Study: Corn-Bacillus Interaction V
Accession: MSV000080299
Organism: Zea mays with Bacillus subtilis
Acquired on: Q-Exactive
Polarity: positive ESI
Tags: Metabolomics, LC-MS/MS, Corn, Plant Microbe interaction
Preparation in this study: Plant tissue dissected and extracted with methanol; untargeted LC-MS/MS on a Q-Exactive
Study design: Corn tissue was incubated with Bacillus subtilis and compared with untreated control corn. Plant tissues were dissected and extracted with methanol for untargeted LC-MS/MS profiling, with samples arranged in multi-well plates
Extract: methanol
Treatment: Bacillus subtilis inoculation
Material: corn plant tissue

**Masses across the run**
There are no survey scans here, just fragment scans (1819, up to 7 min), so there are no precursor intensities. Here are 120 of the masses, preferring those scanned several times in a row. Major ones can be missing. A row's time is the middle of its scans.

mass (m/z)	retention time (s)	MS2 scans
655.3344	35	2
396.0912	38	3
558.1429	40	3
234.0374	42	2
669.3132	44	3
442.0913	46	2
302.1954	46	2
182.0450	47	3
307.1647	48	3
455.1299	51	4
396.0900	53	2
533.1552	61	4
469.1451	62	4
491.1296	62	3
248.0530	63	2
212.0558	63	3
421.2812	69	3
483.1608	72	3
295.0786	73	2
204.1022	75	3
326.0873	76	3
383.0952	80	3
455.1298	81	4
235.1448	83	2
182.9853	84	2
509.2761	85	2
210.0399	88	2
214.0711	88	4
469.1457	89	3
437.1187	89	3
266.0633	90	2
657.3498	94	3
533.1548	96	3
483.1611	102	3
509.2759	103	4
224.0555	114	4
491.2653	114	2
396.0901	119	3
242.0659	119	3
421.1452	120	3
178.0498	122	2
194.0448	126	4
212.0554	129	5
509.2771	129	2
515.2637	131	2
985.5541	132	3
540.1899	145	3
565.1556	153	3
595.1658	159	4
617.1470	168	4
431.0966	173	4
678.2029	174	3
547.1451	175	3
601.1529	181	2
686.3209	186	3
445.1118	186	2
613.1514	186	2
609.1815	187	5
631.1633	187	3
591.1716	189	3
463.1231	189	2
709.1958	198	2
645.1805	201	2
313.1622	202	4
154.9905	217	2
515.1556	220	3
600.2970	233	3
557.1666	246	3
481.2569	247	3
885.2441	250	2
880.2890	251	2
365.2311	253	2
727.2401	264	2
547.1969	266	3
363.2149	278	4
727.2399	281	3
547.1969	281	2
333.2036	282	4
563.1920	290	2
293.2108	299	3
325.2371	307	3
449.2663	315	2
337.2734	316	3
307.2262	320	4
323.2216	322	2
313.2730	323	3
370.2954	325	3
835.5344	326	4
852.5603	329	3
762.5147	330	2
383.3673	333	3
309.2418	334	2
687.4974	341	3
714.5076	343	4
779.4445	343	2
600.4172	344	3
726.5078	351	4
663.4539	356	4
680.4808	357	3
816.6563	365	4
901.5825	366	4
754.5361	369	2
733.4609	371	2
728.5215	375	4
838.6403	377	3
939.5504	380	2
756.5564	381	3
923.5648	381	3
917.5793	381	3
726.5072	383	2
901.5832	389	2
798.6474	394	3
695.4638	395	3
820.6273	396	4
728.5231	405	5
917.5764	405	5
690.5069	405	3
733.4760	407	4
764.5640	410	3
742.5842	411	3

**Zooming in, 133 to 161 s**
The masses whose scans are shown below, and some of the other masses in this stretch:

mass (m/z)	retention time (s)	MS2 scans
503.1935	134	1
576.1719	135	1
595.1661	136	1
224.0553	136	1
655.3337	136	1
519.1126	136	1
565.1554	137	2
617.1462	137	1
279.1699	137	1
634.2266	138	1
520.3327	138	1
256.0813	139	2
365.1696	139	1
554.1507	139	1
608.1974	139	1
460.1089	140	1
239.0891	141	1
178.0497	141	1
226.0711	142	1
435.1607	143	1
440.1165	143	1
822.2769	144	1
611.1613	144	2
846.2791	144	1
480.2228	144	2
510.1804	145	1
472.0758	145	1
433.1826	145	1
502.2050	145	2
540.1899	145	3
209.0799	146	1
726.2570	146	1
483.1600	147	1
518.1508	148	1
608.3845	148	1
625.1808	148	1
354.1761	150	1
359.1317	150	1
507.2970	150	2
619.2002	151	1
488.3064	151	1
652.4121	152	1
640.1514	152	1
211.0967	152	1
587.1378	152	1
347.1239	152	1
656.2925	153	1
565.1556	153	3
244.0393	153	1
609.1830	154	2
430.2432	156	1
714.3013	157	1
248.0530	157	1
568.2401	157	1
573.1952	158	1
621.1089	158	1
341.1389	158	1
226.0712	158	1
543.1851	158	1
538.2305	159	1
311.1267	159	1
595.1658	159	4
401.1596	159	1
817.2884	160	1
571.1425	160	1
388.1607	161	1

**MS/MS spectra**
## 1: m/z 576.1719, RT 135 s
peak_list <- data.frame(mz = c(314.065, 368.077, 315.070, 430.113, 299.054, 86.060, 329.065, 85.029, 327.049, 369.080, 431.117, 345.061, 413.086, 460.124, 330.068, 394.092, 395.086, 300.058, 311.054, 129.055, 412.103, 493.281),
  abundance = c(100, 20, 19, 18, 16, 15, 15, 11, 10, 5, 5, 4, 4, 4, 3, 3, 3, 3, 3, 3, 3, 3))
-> Best ion formula, uncertain: C27H30NO13+. This scan alone may not settle the call. (p = 0.62).
Fragment ions: m/z 85.029 C4H5O2+; m/z 86.060 C4H8NO+; m/z 299.054 C16H11O6+; m/z 314.065 C16H12NO6+; m/z 327.049 C17H11O7+; m/z 329.065 C17H13O7+; m/z 345.061 C17H13O8+; m/z 368.077 C19H14NO7+; m/z 413.086 C21H17O9+; m/z 430.113 C21H20NO9+

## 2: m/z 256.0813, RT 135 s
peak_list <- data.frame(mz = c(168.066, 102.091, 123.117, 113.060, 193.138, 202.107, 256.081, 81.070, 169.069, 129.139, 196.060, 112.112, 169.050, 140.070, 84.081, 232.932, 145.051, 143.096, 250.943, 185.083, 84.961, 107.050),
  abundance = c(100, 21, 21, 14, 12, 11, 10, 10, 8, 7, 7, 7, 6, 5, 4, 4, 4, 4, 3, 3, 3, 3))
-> C11H14NO6+; most likely C11H13NO6 as [M+H]+. No structure assigned. This scan alone may not settle the call. (p = 0.87).
Fragment ions: m/z 81.070 C6H9+; m/z 84.081 C5H10N+; m/z 113.060 C6H9O2+; m/z 140.070 C7H10NO2+; m/z 168.066 C8H10NO3+; m/z 169.050 C8H9O4+; m/z 196.060 C9H10NO4+; m/z 256.081 C11H14NO6+ precursor

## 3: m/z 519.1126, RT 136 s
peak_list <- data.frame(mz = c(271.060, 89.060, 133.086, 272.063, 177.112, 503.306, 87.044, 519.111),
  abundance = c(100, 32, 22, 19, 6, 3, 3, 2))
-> Tentatively O=C(O)CC(=O)OCC1OC(Oc2cc(O)c3c(=O)cc(-c4ccc(O)cc4)oc3c2)C(O)C(O)C1O or a related isomer (C24H22O13, [M+H]+). (p = 0.66).
Possible structures (probability): 7% O=C(O)CC(=O)OCC1OC(Oc2cc(O)c3c(=O)cc(-c4ccc(O)cc4)oc3c2)C(O)C(O)C1O as [M+H]+; 6% Pelargonidin 3-O-(6-O-malonyl-glucoside), O=C(O)CC(=O)OCC1OC(Oc2cc3c(O)cc(O)cc3[o+]c2-c2ccc(O)cc2)C(O)C(O)C1O as [M]+; 87% something else
Fragment ions: m/z 89.060 C4H9O2+; m/z 133.086 C6H13O3+; m/z 271.060 C15H11O5+; m/z 519.111 C24H23O13+ precursor

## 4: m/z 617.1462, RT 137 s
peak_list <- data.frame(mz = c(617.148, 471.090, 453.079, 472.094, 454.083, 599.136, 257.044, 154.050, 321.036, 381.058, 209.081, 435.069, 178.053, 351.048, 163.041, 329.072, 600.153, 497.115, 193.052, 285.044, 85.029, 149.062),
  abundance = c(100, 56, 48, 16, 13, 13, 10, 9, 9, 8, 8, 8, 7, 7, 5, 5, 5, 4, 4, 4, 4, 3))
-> [M+Na]+ of C27H30O15; probably 2''-O-rhamnosylisoorietin, CC1OC(OC2C(c3c(O)cc4oc(-c5ccc(O)c(O)c5)cc(=O)c4c3O)OC(CO)C(O)C2O)C(O)C(O)C1O or a near isomer. (p = 0.88).
Fragment ions: m/z 85.029 C4H5O2+; m/z 209.081 C11H13O4+; m/z 257.044 C14H9O5+; m/z 285.044 C6H14NaO11+; m/z 321.036 C16H10NaO6+; m/z 329.072 C10H17O12+; m/z 435.069 C21H16NaO9+; m/z 453.079 C21H18NaO10+; m/z 471.090 C21H20NaO11+; m/z 599.136 C27H28NaO14+; m/z 617.148 C27H30NaO15+ precursor

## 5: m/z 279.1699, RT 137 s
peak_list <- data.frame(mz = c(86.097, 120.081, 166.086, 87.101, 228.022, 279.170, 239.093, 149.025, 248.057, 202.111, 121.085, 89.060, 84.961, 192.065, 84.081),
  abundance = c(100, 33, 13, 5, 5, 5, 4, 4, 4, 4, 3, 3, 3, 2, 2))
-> Tentatively H-Leu-Phe-OH, CC(C)CC(N)C(=O)NC(Cc1ccccc1)C(=O)O or a related isomer (C15H22N2O3, [M+H]+). (p = 0.51).
Fragment ions: m/z 86.097 C5H12N+; m/z 120.081 C8H10N+; m/z 166.086 C9H12NO2+; m/z 279.170 C15H23N2O3+ precursor

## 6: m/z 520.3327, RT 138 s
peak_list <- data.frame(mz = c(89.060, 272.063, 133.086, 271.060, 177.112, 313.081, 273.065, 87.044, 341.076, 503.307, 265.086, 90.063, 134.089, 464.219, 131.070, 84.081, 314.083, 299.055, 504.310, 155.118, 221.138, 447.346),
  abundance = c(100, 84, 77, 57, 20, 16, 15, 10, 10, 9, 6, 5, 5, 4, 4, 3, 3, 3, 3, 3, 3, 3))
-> Likely undecaethylene glycol, OCCOCCOCCOCCOCCOCCOCCOCCOCCOCCOCCO (C22H46O12, [M+NH4]+). (p = 0.75). Likely class: Organooxygen compounds.
Possible structures for C22H46O12 [M+NH4]+ (probability): 75% undecaethylene glycol, OCCOCCOCCOCCOCCOCCOCCOCCOCCOCCOCCO; 25% something else
Fragment ions: m/z 87.044 C4H7O2+; m/z 89.060 C4H9O2+ (piece *CCOCCO); m/z 133.086 C6H13O3+ (piece *CCOCCOCCO); m/z 177.112 C8H17O4+ (piece *CCOCCOCCOCCO); m/z 503.307 C22H47O12+

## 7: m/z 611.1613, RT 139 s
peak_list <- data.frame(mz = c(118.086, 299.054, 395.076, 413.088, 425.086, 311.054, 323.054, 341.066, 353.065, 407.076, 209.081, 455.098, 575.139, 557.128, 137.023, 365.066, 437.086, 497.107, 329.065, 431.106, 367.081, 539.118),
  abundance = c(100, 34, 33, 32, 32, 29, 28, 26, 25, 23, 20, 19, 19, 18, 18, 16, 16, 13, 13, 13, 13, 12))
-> Ion formula C27H31O16+; adduct and structure open. (p = 1.00).
Fragment ions: m/z 137.023 C7H5O3+; m/z 209.081 C11H13O4+; m/z 299.054 C16H11O6+; m/z 311.054 C17H11O6+; m/z 323.054 C18H11O6+; m/z 329.065 C17H13O7+; m/z 341.066 C18H13O7+; m/z 353.065 C19H13O7+; m/z 367.081 C20H15O7+; m/z 413.088 C21H17O9+; m/z 431.106 C14H23O15+; m/z 497.107 C25H21O11+; m/z 539.118 C27H23O12+; m/z 557.128 C27H25O13+; m/z 575.139 C27H27O14+

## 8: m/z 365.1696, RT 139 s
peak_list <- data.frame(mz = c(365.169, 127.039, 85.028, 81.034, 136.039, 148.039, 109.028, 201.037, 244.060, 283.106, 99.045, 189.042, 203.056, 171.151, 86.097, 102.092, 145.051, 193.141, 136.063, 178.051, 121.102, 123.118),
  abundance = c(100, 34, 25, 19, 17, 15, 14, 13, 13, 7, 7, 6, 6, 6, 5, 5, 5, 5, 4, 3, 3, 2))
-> Best ion formula, uncertain: C18H25N2O6+. This scan alone may not settle the call. (p = 0.68).
Fragment ions: m/z 81.034 C5H5O+; m/z 85.028 C4H5O2+; m/z 86.097 C5H12N+; m/z 99.045 C5H7O2+; m/z 102.092 C5H12NO+; m/z 109.028 C6H5O2+; m/z 121.102 C9H13+; m/z 123.118 C9H15+; m/z 127.039 C6H7O3+; m/z 136.039 C7H6NO2+; m/z 136.063 C7H8N2O+•; m/z 148.039 C8H6NO2+; m/z 178.051 C9H8NO3+; m/z 189.042 C10H7NO3+•; m/z 203.056 C8H11O6+; m/z 283.106 C16H15N2O3+; m/z 365.169 C18H25N2O6+ precursor

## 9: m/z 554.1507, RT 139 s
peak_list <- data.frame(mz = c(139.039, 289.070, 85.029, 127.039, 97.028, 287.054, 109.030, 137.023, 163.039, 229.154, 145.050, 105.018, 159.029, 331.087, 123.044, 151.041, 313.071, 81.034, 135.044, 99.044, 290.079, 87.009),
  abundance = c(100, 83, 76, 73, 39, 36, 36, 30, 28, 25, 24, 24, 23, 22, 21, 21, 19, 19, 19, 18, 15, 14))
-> Ion formula C24H28NO14+; adduct and structure open. (p = 1.00).
Fragment ions: m/z 81.034 C5H5O+; m/z 85.029 C4H5O2+; m/z 87.009 C3H3O3+; m/z 97.028 C5H5O2+; m/z 99.044 C5H7O2+; m/z 105.018 C3H5O4+; m/z 123.044 C7H7O2+; m/z 127.039 C6H7O3+; m/z 135.044 C8H7O2+; m/z 137.023 C7H5O3+; m/z 139.039 C7H7O3+; m/z 145.050 C6H9O4+; m/z 159.029 C6H7O5+; m/z 163.039 C9H7O3+; m/z 287.054 C15H11O6+; m/z 289.070 C15H13O6+; m/z 290.079 C15H14O6+•; m/z 313.071 C17H13O6+; m/z 331.087 C10H19O12+

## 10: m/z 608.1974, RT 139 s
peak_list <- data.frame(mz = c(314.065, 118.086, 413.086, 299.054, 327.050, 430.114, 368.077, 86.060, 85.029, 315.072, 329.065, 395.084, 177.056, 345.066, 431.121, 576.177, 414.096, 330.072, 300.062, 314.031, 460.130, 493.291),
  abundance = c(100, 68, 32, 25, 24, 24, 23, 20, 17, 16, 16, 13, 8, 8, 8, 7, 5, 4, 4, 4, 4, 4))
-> Best ion formula, uncertain: C28H34NO14+. This scan alone may not settle the call. (p = 0.72).
Fragment ions: m/z 85.029 C4H5O2+; m/z 86.060 C4H8NO+; m/z 118.086 C5H12NO2+; m/z 299.054 C16H11O6+; m/z 314.065 C16H12NO6+; m/z 315.072 C13H15O9+; m/z 327.050 C17H11O7+; m/z 329.065 C17H13O7+; m/z 345.066 C10H17O13+; m/z 368.077 C19H14NO7+; m/z 395.084 C14H19O13+; m/z 413.086 C21H17O9+; m/z 430.114 C21H20NO9+

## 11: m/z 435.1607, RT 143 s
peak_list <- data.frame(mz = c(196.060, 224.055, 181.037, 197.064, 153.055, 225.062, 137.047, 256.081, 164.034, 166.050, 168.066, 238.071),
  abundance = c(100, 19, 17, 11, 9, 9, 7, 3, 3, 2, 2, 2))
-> C17H27N2O11+; most likely C17H23NO11 as [M+NH4]+. No structure assigned. (p = 0.95).
Possible structures for C17H23NO11 [M+NH4]+ (probability): 48% HDM2BOA-glucoside, COc1ccc2c(c1OC)OC(OC1OC(CO)C(O)C(O)C1O)C(=O)N2OC; 52% something else
Fragment ions: m/z 153.055 C8H9O3+; m/z 181.037 C8H7NO4+•; m/z 196.060 C9H10NO4+; m/z 224.055 C10H10NO5+

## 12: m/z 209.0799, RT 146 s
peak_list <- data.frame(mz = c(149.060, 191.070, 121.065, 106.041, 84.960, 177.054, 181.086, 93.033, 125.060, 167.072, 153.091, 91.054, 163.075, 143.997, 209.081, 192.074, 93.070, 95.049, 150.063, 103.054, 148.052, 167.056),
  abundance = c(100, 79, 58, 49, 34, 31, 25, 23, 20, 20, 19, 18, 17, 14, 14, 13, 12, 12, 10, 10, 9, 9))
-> Ion formula C11H13O4+; adduct and structure open. (p = 1.00).
Fragment ions: m/z 91.054 C7H7+; m/z 93.033 C6H5O+; m/z 93.070 C7H9+; m/z 95.049 C6H7O+; m/z 103.054 C8H7+; m/z 106.041 C7H6O+•; m/z 121.065 C8H9O+; m/z 125.060 C7H9O2+; m/z 149.060 C9H9O2+; m/z 153.091 C9H13O2+; m/z 163.075 C10H11O2+; m/z 177.054 C10H9O3+; m/z 181.086 C10H13O3+; m/z 191.070 C11H11O3+; m/z 209.081 C11H13O4+ precursor

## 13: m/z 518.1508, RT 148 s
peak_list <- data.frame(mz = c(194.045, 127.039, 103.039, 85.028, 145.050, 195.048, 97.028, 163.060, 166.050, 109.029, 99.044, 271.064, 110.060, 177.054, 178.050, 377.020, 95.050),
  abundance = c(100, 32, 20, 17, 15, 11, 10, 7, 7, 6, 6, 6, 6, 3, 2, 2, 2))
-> Ion formula C21H28NO14+; adduct and structure open. (p = 1.00). Likely class: Saccharolipids.
Fragment ions: m/z 85.028 C4H5O2+; m/z 97.028 C5H5O2+; m/z 99.044 C5H7O2+; m/z 103.039 C4H7O3+; m/z 109.029 C6H5O2+; m/z 110.060 C6H8NO+; m/z 127.039 C6H7O3+; m/z 145.050 C6H9O4+; m/z 163.060 C6H11O5+; m/z 166.050 C8H8NO3+; m/z 194.045 C9H8NO4+

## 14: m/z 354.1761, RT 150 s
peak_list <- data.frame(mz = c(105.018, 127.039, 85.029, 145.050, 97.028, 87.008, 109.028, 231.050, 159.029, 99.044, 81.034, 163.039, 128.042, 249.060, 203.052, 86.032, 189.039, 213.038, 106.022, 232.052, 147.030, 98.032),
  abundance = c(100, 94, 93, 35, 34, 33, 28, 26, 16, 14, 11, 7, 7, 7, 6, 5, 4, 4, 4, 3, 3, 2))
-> C14H28NO9+; most likely C14H24O9 as [M+NH4]+. No structure assigned. (p = 1.00). Likely class: Fatty Acyls.
Possible structures for C14H24O9 [M+NH4]+ (probability): 7% CC(C)CCOC1OC(COC(=O)CC(=O)O)C(O)C(O)C1O (in silico); 5% CCCCCOC1OC(COC(=O)CC(=O)O)C(O)C(O)C1O (in silico); 88% something else
Fragment ions: m/z 81.034 C5H5O+; m/z 85.029 C4H5O2+; m/z 87.008 C3H3O3+; m/z 97.028 C5H5O2+; m/z 99.044 C5H7O2+; m/z 105.018 C3H5O4+; m/z 109.028 C6H5O2+; m/z 127.039 C6H7O3+; m/z 145.050 C6H9O4+; m/z 159.029 C6H7O5+; m/z 163.039 C9H7O3+; m/z 189.039 C7H9O6+

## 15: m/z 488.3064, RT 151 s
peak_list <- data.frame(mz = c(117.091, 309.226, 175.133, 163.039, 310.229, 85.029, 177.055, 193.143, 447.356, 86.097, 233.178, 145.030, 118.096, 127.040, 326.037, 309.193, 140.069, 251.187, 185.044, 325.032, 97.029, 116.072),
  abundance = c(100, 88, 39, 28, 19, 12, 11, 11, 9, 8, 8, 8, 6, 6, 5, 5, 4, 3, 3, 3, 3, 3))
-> C21H46NO11+; most likely C21H42O11 as [M+NH4]+. No structure assigned. (p = 0.96).
Possible structures for C21H42O11 [M+NH4]+ (probability): 7% CC(O)COC(C)COC(C)COC(C)COC(C)COC1OC(CO)C(O)C(O)C1O (in silico); 6% CC(CO)OCC(C)OCC(C)OCC(C)OCC(C)OC1OC(CO)C(O)C(O)C1O (in silico); 87% something else
Fragment ions: m/z 85.029 C4H5O2+; m/z 117.091 C6H13O2+; m/z 163.039 C9H7O3+; m/z 175.133 C9H19O3+; m/z 177.055 C10H9O3+; m/z 193.143 C9H21O4+; m/z 309.226 C15H33O6+

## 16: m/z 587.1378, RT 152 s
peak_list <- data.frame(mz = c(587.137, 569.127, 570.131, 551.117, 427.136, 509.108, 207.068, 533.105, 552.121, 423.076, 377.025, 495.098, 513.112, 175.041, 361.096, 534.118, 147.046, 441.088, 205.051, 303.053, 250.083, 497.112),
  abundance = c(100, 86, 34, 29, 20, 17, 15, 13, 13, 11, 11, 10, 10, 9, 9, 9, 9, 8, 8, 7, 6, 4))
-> C26H28NaO14+; most likely C26H28O14 as [M+Na]+. No structure assigned. (p = 0.93).
Fragment ions: m/z 361.096 C11H21O13+; m/z 377.025 C18H10NaO8+; m/z 569.127 C26H26NaO13+; m/z 587.137 C26H28NaO14+ precursor

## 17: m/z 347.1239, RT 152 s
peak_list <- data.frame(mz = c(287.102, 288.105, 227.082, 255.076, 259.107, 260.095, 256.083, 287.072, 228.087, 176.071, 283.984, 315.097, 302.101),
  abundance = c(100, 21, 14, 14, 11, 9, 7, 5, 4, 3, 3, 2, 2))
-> C17H19N2O6+; most likely C17H18N2O6 as [M+H]+. No structure assigned. (p = 0.96).
Fragment ions: m/z 227.082 C13H11N2O2+; m/z 255.076 C14H11N2O3+; m/z 256.083 C11H14NO6+; m/z 259.107 C14H15N2O3+; m/z 287.102 C15H15N2O4+

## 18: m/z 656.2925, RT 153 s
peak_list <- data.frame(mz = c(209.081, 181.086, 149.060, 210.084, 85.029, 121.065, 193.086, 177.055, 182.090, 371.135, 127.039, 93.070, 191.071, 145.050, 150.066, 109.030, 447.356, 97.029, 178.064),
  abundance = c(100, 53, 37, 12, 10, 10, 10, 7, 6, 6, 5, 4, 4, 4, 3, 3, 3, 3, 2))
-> C31H46NO14+; most likely C31H42O14 as [M+NH4]+. No structure assigned. (p = 0.99).
Fragment ions: m/z 85.029 C4H5O2+; m/z 93.070 C7H9+; m/z 121.065 C8H9O+; m/z 127.039 C6H7O3+; m/z 149.060 C9H9O2+; m/z 177.055 C10H9O3+; m/z 181.086 C10H13O3+; m/z 193.086 C11H13O3+; m/z 209.081 C11H13O4+; m/z 371.135 C17H23O9+

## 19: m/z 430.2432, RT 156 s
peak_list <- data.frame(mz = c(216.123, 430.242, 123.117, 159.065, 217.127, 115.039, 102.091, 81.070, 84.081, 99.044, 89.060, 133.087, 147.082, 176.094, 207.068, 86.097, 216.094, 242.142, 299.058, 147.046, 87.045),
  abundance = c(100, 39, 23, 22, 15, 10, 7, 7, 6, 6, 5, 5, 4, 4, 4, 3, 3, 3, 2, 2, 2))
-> Likely COC(=O)CCC(=O)OCCN1C(C)(C)CC(OC(=O)CCC(=O)OC)CC1(C)C (C21H35NO8, [M+H]+). (p = 0.77). Likely class: Carboxylic acids and derivatives.
Possible structures for C21H35NO8 [M+H]+ (probability): 77% COC(=O)CCC(=O)OCCN1C(C)(C)CC(OC(=O)CCC(=O)OC)CC1(C)C; 23% something else
Fragment ions: m/z 81.070 C6H9+; m/z 84.081 C5H10N+ tetrahydropyridinium (piperidine type); m/z 89.060 C4H9O2+ (piece *CCC(=O)OC); m/z 99.044 C5H7O2+; m/z 102.091 C5H12NO+; m/z 115.039 C5H7O3+ (piece *C(=O)CCC(=O)OC); m/z 123.117 C9H15+; m/z 159.065 C7H11O4+ (piece *CCOC(=O)CCC(=O)OC); m/z 216.123 C10H18NO4+; m/z 430.242 C21H36NO8+ precursor

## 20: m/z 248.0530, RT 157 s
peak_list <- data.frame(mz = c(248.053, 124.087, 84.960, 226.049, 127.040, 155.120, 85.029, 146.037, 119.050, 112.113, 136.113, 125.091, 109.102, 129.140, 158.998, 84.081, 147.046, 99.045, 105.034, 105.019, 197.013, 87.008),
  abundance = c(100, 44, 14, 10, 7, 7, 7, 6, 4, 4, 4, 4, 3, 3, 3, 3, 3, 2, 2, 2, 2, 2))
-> Ion formula C10H11NNaO5+; adduct and structure open. Another ion of the same compound would help confirm this.

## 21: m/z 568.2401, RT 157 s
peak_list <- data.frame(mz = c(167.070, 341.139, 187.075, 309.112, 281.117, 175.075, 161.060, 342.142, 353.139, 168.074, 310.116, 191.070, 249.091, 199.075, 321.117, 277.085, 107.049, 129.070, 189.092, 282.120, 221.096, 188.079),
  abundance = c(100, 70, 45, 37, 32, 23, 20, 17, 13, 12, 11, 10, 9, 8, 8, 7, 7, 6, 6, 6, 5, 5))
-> C27H38NO12+; most likely C27H34O12 as [M+NH4]+. No structure assigned. (p = 0.98). Likely class: 2-arylbenzofuran flavonoids.
Possible structures for C27H34O12 [M+NH4]+ (probability): 13% COc1cc(C2Oc3c(OC)cc(C=CCOC4OC(CO)C(O)C(O)C4O)cc3C2CO)cc(OC)c1O (in silico); 7% Scorzonoside, COc1cc(C2Oc3c(OC)cc(C=CCO)cc3C2CO)cc(OC)c1OC1OC(CO)C(O)C(O)C1O; 80% something else
Fragment ions: m/z 107.049 C7H7O+; m/z 129.070 C10H9+; m/z 161.060 C10H9O2+; m/z 167.070 C9H11O3+; m/z 175.075 C11H11O2+; m/z 187.075 C12H11O2+; m/z 189.092 C12H13O2+; m/z 191.070 C11H11O3+; m/z 199.075 C13H11O2+; m/z 221.096 C16H13O+; m/z 249.091 C17H13O2+; m/z 277.085 C18H13O3+; m/z 281.117 C18H17O3+; m/z 309.112 C19H17O4+; m/z 321.117 C13H21O9+; m/z 341.139 C20H21O5+

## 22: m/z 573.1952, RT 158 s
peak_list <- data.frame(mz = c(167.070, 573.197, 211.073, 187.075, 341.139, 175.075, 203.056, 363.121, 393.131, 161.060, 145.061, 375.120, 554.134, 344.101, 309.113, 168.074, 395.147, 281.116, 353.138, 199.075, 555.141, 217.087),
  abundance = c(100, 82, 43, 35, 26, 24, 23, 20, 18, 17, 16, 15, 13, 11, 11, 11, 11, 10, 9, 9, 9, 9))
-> Appears at about the same time as scan 21, and the two masses fit one molecule, C27H34O12, as [M+NH4]+ there and [M+Na]+ here. That would make the ion C27H34NaO12+.
Possible structures for C27H34O12 [M+Na]+ (probability): 11% COc1cc(C2Oc3c(OC)cc(C=CCOC4OC(CO)C(O)C(O)C4O)cc3C2CO)cc(OC)c1O (in silico); 89% something else
Fragment ions: m/z 161.060 C10H9O2+; m/z 167.070 C9H11O3+; m/z 175.075 C11H11O2+; m/z 187.075 C12H11O2+; m/z 199.075 C13H11O2+; m/z 203.056 C8H11O6+; m/z 211.073 C12H12NaO2+; m/z 217.087 C13H13O3+; m/z 309.113 C19H17O4+; m/z 341.139 C20H21O5+; m/z 353.138 C21H21O5+; m/z 363.121 C20H20NaO5+; m/z 375.120 C21H20NaO5+; m/z 393.131 C21H22NaO6+; m/z 573.197 C27H34NaO12+ precursor

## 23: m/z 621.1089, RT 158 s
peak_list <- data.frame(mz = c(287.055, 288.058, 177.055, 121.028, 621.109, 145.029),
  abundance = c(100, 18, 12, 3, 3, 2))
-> C27H25O17+; most likely C27H25O17 as [M]+. No structure assigned. (p = 0.81). Likely class: Flavonoids.
Possible structures for C27H25O17 [M]+ (probability): 9% Cyanidin 3-(3'',6''-dimalonylglucoside), O=C(O)CC(=O)OCC1OC(Oc2cc3c(O)cc(O)cc3[o+]c2-c2ccc(O)c(O)c2)C(O)C(OC(=O)CC(=O)O)C1O; 7% O=C(O)CC(=O)OC1OC(CO)C(Oc2cc3c(O)cc(O)cc3[o+]c2-c2ccc(O)c(O)c2)C(O)C1OC(=O)CC(=O)O; 84% something else
Fragment ions: m/z 177.055 C10H9O3+; m/z 287.055 C15H11O6+; m/z 621.109 C27H25O17+ precursor

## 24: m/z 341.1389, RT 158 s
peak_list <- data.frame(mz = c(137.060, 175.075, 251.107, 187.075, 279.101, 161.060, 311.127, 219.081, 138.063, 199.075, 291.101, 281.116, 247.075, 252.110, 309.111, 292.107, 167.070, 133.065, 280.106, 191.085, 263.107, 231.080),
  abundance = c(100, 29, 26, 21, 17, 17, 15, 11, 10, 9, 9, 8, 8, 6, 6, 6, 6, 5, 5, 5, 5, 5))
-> Ion formula C20H21O5+; adduct and structure open. (p = 1.00).
Fragment ions: m/z 133.065 C9H9O+; m/z 137.060 C8H9O2+; m/z 161.060 C10H9O2+; m/z 167.070 C9H11O3+; m/z 175.075 C11H11O2+; m/z 187.075 C12H11O2+; m/z 191.085 C15H11+; m/z 199.075 C13H11O2+; m/z 219.081 C16H11O+; m/z 231.080 C17H11O+; m/z 247.075 C17H11O2+; m/z 251.107 C17H15O2+; m/z 263.107 C18H15O2+; m/z 279.101 C18H15O3+; m/z 281.116 C18H17O3+; m/z 291.101 C19H15O3+; m/z 309.111 C19H17O4+; m/z 311.127 C19H19O4+

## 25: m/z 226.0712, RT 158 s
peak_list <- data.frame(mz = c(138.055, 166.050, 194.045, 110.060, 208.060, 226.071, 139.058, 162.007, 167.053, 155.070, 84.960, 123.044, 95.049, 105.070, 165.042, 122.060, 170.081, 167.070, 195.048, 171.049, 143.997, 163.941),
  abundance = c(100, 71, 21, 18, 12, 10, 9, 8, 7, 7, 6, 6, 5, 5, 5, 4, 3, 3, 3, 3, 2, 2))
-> Level 3: C10H11NO5 | [M+H]+ | HDMBOA or isomer | COc1ccc2c(c1)OC(O)C(=O)N2OC.
Fragment ions: m/z 110.060 C6H8NO+; m/z 122.060 C7H8NO+; m/z 138.055 C7H8NO2+; m/z 155.070 C8H11O3+; m/z 166.050 C8H8NO3+; m/z 226.071 C10H12NO5+ precursor

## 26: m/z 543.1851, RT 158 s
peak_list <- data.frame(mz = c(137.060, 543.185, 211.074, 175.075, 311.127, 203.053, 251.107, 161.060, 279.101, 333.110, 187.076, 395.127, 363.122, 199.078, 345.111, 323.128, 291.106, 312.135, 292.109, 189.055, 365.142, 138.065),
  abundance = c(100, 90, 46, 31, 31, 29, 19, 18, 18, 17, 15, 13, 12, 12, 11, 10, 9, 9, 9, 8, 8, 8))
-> Tentatively COc1cc(C2Oc3c(OC)cc(C=CCOC4OC(CO)C(O)C(O)C4O)cc3C2CO)ccc1O or a related isomer (C26H32O11, [M+Na]+). (p = 0.52). Likely class: 2-arylbenzofuran flavonoids.
Possible structures for C26H32O11 [M+Na]+ (probability): 35% COc1cc(C2Oc3c(OC)cc(C=CCOC4OC(CO)C(O)C(O)C4O)cc3C2CO)ccc1O; 8% Dehydrodiconiferyl alcohol 4-O-beta-D-glucopyranoside, COc1cc(C2Oc3c(OC)cc(C=CCO)cc3C2CO)ccc1OC1OC(CO)C(O)C(O)C1O; 57% something else
Fragment ions: m/z 137.060 C8H9O2+; m/z 161.060 C10H9O2+; m/z 175.075 C11H11O2+; m/z 187.076 C12H11O2+; m/z 189.055 C11H9O3+; m/z 203.053 C6H12NaO6+; m/z 211.074 C12H12NaO2+; m/z 251.107 C17H15O2+; m/z 279.101 C18H15O3+; m/z 291.106 C10H20NaO8+; m/z 323.128 C20H19O4+; m/z 333.110 C19H18NaO4+; m/z 345.111 C20H18NaO4+; m/z 363.122 C20H20NaO5+; m/z 543.185 C26H32NaO11+ precursor

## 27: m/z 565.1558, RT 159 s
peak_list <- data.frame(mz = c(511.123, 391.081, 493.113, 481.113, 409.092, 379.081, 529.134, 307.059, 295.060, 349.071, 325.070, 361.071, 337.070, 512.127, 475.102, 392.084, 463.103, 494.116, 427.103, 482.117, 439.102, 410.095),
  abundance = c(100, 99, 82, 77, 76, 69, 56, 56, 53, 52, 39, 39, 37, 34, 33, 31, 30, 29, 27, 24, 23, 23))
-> Comes out with scan 16, and together they fit one molecule, C26H28O14, as [M+Na]+ there and [M+H]+ here. Schaftoside, O=c1cc(-c2ccc(O)cc2)oc2c(C3OCC(O)C(O)C3O)c(O)c(C3OC(CO)C(O)C(O)C3O)c(O)c12 or a close isomer (C26H28O14, [M+H]+). (p = 1.00).
Possible structures for C26H28O14 [M+H]+ (probability): 12% Schaftoside, O=c1cc(-c2ccc(O)cc2)oc2c(C3OCC(O)C(O)C3O)c(O)c(C3OC(CO)C(O)C(O)C3O)c(O)c12; 8% Isoschaftoside, O=c1cc(-c2ccc(O)cc2)oc2c(C3OC(CO)C(O)C(O)C3O)c(O)c(C3OCC(O)C(O)C3O)c(O)c12; 4% O=c1c(C2OCC(O)C(O)C2O)c(-c2ccc(O)cc2)oc2cc(O)c(C3OC(CO)C(O)C(O)C3O)c(O)c12; 76% something else
Fragment ions: m/z 295.060 C17H11O5+; m/z 307.059 C18H11O5+; m/z 325.070 C18H13O6+; m/z 337.070 C19H13O6+; m/z 427.103 C22H19O9+; m/z 439.102 C23H19O9+; m/z 463.103 C25H19O9+; m/z 475.102 C26H19O9+; m/z 481.113 C25H21O10+; m/z 493.113 C26H21O10+; m/z 511.123 C26H23O11+; m/z 529.134 C26H25O12+

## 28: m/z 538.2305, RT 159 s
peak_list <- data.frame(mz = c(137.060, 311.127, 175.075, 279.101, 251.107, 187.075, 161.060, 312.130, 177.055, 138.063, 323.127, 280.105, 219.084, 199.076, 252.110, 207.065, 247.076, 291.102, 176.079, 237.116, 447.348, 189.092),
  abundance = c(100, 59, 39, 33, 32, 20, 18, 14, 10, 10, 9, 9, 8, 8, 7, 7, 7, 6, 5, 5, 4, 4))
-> Elutes with scan 26, and the two masses fit one molecule, C26H32O11, as [M+Na]+ there and [M+NH4]+ here. Going by this scan only: Tentative: Dehydrodiconiferyl alcohol 4-O-beta-D-glucopyranoside (C26H32O11, [M+NH4]+), c1c(C=CCO)cc(OC)c2c1C(CO)C(c1ccc(OC3OC(CO)C(O)C(O)C3O)c(OC)c1)O2, or a close isomer.
Fragment ions: m/z 137.060 C8H9O2+; m/z 161.060 C10H9O2+; m/z 175.075 C11H11O2+; m/z 187.075 C12H11O2+; m/z 199.076 C13H11O2+; m/z 247.076 C17H11O2+; m/z 251.107 C17H15O2+; m/z 279.101 C18H15O3+; m/z 291.102 C19H15O3+; m/z 311.127 C19H19O4+

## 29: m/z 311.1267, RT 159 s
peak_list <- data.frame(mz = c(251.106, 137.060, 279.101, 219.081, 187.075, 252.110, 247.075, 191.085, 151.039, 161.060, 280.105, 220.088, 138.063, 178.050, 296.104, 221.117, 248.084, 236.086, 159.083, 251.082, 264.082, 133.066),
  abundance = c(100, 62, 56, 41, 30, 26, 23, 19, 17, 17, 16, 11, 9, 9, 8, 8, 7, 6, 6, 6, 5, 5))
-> Best ion formula, uncertain: C19H19O4+. This scan alone may not settle the call. (p = 0.81).
Fragment ions: m/z 137.060 C8H9O2+; m/z 151.039 C8H7O3+; m/z 161.060 C10H9O2+; m/z 187.075 C12H11O2+; m/z 191.085 C15H11+; m/z 219.081 C16H11O+; m/z 220.088 C16H12O+•; m/z 247.075 C17H11O2+; m/z 251.106 C17H15O2+; m/z 279.101 C18H15O3+

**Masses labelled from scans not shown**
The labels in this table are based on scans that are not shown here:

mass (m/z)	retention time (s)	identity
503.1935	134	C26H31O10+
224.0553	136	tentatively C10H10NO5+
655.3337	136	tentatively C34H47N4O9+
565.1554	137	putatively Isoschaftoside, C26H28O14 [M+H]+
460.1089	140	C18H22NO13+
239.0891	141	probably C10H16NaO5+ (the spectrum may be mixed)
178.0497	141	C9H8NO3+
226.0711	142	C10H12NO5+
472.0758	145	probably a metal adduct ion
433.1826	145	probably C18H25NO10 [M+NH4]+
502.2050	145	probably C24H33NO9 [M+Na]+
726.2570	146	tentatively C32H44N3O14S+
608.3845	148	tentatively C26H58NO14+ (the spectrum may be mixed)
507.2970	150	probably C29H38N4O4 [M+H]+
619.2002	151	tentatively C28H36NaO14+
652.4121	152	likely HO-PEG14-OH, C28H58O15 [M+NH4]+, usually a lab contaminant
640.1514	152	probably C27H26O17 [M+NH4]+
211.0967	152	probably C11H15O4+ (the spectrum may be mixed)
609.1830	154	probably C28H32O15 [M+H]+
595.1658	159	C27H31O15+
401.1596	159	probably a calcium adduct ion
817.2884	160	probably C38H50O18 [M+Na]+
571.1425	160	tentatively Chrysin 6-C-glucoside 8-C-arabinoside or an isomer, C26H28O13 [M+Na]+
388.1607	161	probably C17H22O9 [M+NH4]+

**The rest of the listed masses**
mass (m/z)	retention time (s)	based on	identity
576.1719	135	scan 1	tentatively C27H30NO13+
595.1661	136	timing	probably [M+H]+ of the molecule that gives 617.1462 (likely 2''-O-rhamnosylisoorietin or an isomer)
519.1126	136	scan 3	tentatively O=C(O)CC(=O)OCC1OC(Oc2cc(O)c3c(=O)cc(-c4ccc(O)cc4)oc3c2)C(O)C(O)C1O or an isomer, C24H22O13 [M+H]+
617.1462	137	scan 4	likely 2''-O-rhamnosylisoorietin or an isomer, C27H30O15 [M+Na]+
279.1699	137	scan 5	tentatively H-Leu-Phe-OH or an isomer, C15H22N2O3 [M+H]+
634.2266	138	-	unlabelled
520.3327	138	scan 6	likely undecaethylene glycol, C22H46O12 [M+NH4]+, usually a lab contaminant
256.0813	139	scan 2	probably C11H13NO6 [M+H]+
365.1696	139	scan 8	tentatively C18H25N2O6+
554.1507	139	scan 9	C24H28NO14+
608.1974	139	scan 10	tentatively C28H34NO14+
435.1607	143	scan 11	probably C17H23NO11 [M+NH4]+
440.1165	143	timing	probably [M+Na]+ of the molecule that gives 435.1607 (C17H23NO11)
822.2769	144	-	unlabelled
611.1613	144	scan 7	C27H31O16+
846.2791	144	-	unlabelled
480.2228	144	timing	probably [M+H]+ of the molecule that gives 502.2050 (C24H33NO9)
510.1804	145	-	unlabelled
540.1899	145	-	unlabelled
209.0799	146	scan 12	C11H13O4+
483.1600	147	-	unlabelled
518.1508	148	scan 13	C21H28NO14+
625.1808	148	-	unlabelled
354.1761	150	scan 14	probably C14H24O9 [M+NH4]+
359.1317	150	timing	probably [M+Na]+ of the molecule that gives 354.1761 (C14H24O9)
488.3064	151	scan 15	probably C21H42O11 [M+NH4]+
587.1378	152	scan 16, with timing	probably [M+Na]+ of the molecule that gives 565.1556 (Schaftoside or an isomer)
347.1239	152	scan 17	probably C17H18N2O6 [M+H]+
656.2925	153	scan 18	probably C31H42O14 [M+NH4]+
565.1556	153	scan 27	Schaftoside or an isomer, C26H28O14 [M+H]+
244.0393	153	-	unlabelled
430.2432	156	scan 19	likely COC(=O)CCC(=O)OCCN1C(C)(C)CC(OC(=O)CCC(=O)OC)CC1(C)C, C21H35NO8 [M+H]+, usually a lab contaminant
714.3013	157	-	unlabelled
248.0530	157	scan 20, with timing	probably [M+Na]+ of the molecule that gives 226.0712 (tentatively HDMBOA or an isomer)
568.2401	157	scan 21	probably C27H34O12 [M+NH4]+
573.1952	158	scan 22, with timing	probably [M+Na]+ of the molecule that gives 568.2401 (C27H34O12)
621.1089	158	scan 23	probably C27H25O17 [M]+
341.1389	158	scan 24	C20H21O5+
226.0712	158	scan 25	tentatively HDMBOA or an isomer, C10H11NO5 [M+H]+
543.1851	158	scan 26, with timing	tentatively COc1cc(C2Oc3c(OC)cc(C=CCOC4OC(CO)C(O)C(O)C4O)cc3C2CO)ccc1O or an isomer, C26H32O11 [M+Na]+, though it may just be [M+Na]+ of the molecule that gives 538.2305 (C26H32O11)
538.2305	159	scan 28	tentatively Dehydrodiconiferyl alcohol 4-O-beta-D-glucopyranoside or an isomer, C26H32O11 [M+NH4]+
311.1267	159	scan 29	tentatively C19H19O4+

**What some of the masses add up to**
- At 137 s, 2 masses probably come from one molecule, likely 2''-O-rhamnosylisoorietin or an isomer (C27H30O15): 617.1462 [M+Na]+ and 595.1661 [M+H]+.
- At 143 s, 2 masses probably come from one molecule, C17H23NO11: 435.1607 [M+NH4]+ and 440.1165 [M+Na]+.
- At 145 s, 2 masses probably come from one molecule, C24H33NO9: 502.2050 [M+Na]+ and 480.2228 [M+H]+.
- At 150 s, 2 masses probably come from one molecule, C14H24O9: 354.1761 [M+NH4]+ and 359.1317 [M+Na]+.
- At 153 s, 2 masses probably come from one molecule, Schaftoside or an isomer (C26H28O14): 565.1556 [M+H]+ and 587.1378 [M+Na]+.
- At 157 s, 2 masses probably come from one molecule, C27H34O12: 568.2401 [M+NH4]+ and 573.1952 [M+Na]+.
- At 158 s, 2 masses probably come from one molecule, tentatively HDMBOA or an isomer (C10H11NO5): 226.0712 [M+H]+ and 248.0530 [M+Na]+.